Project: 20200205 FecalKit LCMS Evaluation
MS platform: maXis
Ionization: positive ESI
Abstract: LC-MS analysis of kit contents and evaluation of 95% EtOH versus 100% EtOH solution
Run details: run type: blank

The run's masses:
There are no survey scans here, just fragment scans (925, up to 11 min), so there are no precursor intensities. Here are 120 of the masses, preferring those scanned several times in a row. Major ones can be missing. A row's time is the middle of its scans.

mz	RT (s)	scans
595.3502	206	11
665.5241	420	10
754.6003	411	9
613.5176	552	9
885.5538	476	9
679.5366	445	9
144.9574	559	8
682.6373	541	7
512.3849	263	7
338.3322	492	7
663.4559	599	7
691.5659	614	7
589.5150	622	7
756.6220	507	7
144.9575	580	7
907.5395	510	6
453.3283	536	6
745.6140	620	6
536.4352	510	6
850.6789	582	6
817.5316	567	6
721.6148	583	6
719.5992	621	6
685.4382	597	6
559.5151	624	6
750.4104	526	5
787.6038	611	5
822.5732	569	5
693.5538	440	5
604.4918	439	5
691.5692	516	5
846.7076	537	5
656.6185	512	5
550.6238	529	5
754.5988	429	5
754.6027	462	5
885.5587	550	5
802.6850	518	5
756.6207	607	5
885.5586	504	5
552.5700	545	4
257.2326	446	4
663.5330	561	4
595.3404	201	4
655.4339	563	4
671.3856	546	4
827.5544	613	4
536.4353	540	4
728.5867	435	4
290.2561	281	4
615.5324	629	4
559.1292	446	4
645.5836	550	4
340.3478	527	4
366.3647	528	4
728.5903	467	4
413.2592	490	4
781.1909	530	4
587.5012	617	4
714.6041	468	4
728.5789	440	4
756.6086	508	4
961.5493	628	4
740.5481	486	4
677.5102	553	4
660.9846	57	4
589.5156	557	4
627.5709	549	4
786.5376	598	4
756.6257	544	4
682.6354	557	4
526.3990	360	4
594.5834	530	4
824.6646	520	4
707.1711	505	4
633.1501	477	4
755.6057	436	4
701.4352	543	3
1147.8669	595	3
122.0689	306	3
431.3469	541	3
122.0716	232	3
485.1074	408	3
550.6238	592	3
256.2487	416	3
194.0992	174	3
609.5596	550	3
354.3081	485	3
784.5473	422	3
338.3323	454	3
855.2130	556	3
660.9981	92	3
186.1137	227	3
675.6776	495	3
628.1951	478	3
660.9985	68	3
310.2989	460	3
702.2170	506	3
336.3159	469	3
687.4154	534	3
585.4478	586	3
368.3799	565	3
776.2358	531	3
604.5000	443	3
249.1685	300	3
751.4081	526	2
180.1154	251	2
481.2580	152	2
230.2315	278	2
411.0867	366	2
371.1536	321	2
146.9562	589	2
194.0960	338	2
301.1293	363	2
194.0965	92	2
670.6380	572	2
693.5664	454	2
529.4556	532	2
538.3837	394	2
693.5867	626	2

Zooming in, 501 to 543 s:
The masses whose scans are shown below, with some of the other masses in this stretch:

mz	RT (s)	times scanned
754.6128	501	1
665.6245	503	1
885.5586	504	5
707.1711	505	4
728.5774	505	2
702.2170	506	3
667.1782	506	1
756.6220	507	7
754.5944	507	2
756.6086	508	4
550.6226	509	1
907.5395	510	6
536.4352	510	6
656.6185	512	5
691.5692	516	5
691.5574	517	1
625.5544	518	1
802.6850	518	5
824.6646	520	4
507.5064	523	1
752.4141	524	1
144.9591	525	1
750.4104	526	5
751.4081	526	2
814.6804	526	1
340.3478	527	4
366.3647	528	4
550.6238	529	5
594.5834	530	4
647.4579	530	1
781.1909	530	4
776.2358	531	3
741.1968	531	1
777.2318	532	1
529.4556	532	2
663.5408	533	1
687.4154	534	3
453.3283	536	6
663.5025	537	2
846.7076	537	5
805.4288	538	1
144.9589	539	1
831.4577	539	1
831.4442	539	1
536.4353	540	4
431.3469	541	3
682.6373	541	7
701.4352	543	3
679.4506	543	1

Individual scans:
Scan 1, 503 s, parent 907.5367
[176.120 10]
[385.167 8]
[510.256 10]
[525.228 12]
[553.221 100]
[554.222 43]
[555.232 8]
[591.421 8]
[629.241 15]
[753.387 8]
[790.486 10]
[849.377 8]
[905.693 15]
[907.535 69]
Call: Likely formula C55H72N4O6 ([M+Na]+, ion C55H72N4NaO6+). Likely class: Tetrapyrroles and derivatives. Another ion of the same compound would help confirm this.
Peaks: m/z 176.120 C12H16O+•; m/z 790.486 C54H64NO4+; m/z 907.535 C55H72N4NaO6+ (precursor)

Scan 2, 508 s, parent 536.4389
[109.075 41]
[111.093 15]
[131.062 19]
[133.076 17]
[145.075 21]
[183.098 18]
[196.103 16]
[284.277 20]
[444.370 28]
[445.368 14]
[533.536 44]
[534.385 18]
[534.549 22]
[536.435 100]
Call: Low-mass fragments fit 145.075 C9H9N2+, 133.076 C8H9N2+. No confident formula. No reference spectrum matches.

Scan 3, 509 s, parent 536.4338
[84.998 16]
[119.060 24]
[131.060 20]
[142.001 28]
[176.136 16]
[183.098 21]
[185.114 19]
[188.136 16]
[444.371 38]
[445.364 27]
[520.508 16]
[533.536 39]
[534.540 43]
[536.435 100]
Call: Low-mass fragments fit 131.060 C8H7N2+, 119.060 C7H7N2+. No confident formula. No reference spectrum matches.

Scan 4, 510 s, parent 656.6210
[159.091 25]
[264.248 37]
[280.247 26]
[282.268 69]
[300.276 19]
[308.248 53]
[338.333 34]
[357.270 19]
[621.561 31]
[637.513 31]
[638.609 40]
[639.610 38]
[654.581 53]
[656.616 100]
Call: Tentative composition C40H82NO5+. Some main peaks are unassigned, so the spectrum may be mixed.

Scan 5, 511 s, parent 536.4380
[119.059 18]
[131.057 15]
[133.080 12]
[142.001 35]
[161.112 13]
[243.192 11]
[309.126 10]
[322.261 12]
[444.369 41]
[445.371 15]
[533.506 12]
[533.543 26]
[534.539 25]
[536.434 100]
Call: No confident formula. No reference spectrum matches.

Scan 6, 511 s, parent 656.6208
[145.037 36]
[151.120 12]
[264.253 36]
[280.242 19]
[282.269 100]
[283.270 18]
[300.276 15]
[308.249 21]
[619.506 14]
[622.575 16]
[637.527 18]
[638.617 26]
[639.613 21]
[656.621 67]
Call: Tentative composition C40H82NO5+.

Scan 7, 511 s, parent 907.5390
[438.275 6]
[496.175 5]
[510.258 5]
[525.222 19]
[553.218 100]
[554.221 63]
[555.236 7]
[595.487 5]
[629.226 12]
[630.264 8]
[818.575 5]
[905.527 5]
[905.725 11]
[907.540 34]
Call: Tentative composition C55H72N4NaO6+. Another ion of the same compound would help confirm this.
Peaks: m/z 525.222 C29H32N3NaO5+•; m/z 554.221 C36H30N2O4+•; m/z 555.236 C33H32N4NaO3+; m/z 907.540 C55H72N4NaO6+ (precursor)

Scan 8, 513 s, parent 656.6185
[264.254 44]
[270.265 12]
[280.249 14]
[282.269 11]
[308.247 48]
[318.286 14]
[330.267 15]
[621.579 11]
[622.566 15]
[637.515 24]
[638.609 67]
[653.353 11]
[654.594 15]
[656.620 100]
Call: Mass differences fit H2O + NH3 to 621.579. No confident formula. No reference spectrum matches.

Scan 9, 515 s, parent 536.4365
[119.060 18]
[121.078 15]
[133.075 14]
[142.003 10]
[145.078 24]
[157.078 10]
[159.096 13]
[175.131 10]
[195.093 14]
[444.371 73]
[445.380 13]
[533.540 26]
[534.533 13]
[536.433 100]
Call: Low-mass fragments fit 133.075 C8H9N2+, 119.060 C7H7N2+. No confident formula. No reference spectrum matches.

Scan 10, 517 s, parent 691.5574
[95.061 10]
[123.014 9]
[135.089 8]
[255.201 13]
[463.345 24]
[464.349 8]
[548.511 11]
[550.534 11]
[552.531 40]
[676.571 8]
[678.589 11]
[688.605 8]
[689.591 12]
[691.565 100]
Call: Mass differences fit C2H8NO4P to 550.534. Low-mass fragments fit 95.061 C5H7N2+. No confident formula. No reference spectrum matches.

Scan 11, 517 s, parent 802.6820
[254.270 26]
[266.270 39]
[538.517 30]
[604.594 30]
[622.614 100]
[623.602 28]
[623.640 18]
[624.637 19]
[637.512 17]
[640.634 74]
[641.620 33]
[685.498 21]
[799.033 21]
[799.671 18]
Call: A weak lead: HexCer 40:0;O3, C46H91NO9, [M+H]+.

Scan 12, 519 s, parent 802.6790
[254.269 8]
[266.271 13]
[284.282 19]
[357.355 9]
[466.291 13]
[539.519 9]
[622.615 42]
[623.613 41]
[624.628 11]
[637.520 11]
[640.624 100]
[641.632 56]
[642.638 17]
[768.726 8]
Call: A weak lead: HexCer 40:0;O3, C46H91NO9, [M+H]+.
Peaks: m/z 622.615 C40H80NO3+; m/z 623.613 C44H79O+; m/z 624.628 C40H82NO3+; m/z 640.624 C40H82NO4+; m/z 642.638 C40H84NO4+

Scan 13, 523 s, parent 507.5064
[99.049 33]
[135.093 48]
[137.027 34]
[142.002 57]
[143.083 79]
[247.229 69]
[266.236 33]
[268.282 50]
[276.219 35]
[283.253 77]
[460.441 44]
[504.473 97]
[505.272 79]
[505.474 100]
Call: No confident formula. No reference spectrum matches.

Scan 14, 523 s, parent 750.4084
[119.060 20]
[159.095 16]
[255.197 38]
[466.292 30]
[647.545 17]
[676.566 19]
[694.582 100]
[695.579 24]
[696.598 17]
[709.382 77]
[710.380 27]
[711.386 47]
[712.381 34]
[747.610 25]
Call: Low-mass fragments fit 119.060 C7H7N2+. No confident formula. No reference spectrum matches.

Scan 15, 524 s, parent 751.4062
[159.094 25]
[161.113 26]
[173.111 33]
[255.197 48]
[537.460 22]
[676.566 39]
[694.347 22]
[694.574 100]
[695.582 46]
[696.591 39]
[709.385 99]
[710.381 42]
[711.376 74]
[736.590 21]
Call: No confident formula. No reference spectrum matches.

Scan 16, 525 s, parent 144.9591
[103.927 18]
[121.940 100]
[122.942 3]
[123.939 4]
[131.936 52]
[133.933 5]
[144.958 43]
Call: Likely inorganic or metal-containing ion.

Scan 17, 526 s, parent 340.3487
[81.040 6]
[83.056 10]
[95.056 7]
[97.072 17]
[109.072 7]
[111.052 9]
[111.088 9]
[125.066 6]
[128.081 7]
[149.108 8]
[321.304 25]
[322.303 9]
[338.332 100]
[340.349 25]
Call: Low-mass fragments fit 128.081 C5H10N3O+. No confident formula. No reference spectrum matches.

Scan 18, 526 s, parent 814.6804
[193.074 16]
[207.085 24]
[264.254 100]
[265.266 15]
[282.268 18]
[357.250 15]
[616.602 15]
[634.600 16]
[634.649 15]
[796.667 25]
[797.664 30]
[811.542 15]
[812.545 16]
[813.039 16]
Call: Tentative composition C47H92NO9+.

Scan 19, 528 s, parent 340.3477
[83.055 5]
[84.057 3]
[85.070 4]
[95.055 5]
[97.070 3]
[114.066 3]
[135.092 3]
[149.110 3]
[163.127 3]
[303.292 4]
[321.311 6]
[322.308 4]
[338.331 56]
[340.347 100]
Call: Low-mass fragments fit 135.092 C8H11N2+, 114.066 C4H8N3O+. No confident formula. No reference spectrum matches.

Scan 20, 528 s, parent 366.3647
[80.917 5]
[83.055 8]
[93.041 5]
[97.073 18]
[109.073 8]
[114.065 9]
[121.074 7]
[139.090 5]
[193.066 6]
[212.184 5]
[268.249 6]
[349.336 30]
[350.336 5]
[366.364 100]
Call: Mass differences fit NH3 to 349.336. No confident formula. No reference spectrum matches.

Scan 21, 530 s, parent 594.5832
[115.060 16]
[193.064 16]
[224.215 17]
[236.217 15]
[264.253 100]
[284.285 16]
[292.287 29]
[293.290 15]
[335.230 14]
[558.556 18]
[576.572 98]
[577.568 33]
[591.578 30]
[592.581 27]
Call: Tentative composition C38H76NO3+. Some main peaks are unassigned, so the spectrum may be mixed.

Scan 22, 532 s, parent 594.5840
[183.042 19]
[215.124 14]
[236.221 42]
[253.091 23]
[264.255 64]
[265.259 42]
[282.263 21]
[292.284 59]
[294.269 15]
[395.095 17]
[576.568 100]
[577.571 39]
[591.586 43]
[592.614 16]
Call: Tentative composition C38H76NO3+. Some main peaks are unassigned, so the spectrum may be mixed.

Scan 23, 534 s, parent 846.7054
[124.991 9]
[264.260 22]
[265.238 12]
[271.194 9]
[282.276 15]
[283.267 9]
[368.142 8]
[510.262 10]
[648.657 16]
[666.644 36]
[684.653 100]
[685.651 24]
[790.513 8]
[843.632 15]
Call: Likely formula C48H95NO10 ([M+H]+, ion C48H96NO10+).
Peaks: m/z 648.657 C47H84+•; m/z 684.653 C42H86NO5+; m/z 685.651 C46H85O3+

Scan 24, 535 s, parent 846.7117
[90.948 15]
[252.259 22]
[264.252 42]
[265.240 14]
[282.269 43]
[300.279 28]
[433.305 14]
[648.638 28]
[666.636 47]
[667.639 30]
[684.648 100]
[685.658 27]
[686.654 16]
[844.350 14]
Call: Tentative composition C48H96NO10+. A better scan would help confirm this.

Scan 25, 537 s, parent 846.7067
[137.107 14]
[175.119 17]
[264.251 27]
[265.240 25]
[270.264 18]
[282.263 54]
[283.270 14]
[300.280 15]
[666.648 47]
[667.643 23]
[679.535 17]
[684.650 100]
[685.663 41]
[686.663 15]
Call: Tentative composition C48H96NO10+.

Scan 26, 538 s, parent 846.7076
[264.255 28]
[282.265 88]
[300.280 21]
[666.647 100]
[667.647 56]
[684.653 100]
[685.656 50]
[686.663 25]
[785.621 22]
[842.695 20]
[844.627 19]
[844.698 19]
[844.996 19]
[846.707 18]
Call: Likely formula C48H95NO10 ([M+H]+, ion C48H96NO10+).

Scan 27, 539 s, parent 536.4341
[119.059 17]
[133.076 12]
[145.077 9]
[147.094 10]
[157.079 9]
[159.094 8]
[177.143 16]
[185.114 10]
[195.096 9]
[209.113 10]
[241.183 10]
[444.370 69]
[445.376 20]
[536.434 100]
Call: Low-mass fragments fit 133.076 C8H9N2+. No confident formula. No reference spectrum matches.

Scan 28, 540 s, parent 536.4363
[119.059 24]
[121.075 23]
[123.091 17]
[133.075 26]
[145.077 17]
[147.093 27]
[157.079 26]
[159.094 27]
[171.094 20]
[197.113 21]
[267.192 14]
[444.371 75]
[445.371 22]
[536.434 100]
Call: Low-mass fragments fit 133.075 C8H9N2+, 123.091 C7H11N2+, 121.075 C7H9N2+. No confident formula. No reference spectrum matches.

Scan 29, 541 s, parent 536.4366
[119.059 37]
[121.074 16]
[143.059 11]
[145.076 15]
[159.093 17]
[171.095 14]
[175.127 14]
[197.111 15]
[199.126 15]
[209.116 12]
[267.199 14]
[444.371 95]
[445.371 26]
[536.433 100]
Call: Mass differences fit C3H9NO2 to 445.371. Low-mass fragments fit 145.076 C9H9N2+. No confident formula. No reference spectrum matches.

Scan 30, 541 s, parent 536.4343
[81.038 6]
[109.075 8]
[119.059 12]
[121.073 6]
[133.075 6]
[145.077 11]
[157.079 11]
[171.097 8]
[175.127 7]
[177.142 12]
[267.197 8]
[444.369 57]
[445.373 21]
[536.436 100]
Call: Low-mass fragments fit 109.075 C6H9N2+. No confident formula. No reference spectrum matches.

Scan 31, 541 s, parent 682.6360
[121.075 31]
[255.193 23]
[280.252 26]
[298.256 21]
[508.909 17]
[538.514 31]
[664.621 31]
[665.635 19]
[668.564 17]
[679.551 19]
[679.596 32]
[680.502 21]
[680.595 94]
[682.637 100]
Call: Tentative composition C42H84NO5+. Some main peaks are unassigned, so the spectrum may be mixed.

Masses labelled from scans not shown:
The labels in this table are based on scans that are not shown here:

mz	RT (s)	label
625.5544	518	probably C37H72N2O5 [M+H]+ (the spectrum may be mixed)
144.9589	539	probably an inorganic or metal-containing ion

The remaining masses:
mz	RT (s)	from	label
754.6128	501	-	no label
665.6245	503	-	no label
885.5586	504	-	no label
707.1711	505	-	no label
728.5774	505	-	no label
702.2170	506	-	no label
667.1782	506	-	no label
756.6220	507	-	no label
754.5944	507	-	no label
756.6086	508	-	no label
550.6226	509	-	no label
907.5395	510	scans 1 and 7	probably C55H72N4O6 [M+Na]+
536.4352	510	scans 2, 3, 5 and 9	no label
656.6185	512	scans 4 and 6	tentatively C40H82NO5+ (the spectrum may be mixed)
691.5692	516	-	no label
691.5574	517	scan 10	no label
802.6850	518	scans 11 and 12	tentatively HexCer 40:0;O3, C46H91NO9 [M+H]+
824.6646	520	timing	probably [M+Na]+ of the molecule that gives 802.6850 (tentatively HexCer 40:0;O3)
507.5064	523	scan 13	no label
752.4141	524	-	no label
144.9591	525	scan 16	probably an inorganic or metal-containing ion
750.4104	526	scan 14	no label
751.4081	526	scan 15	no label
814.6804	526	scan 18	tentatively C47H92NO9+
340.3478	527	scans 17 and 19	no label
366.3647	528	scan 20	no label
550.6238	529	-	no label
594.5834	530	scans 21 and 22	tentatively C38H76NO3+ (the spectrum may be mixed)
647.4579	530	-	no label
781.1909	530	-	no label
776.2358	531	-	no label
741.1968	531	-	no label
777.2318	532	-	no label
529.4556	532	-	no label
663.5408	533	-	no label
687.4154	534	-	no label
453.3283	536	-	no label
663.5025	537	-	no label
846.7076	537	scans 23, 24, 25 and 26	probably C48H95NO10 [M+H]+
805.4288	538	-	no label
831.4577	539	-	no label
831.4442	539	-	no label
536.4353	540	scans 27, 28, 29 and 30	no label
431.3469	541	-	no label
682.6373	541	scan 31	tentatively C42H84NO5+ (the spectrum may be mixed)
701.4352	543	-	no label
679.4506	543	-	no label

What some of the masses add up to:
- At 518 s, 2 masses probably come from one molecule, tentatively HexCer 40:0;O3 (C46H91NO9): 802.6850 [M+H]+ and 824.6646 [M+Na]+.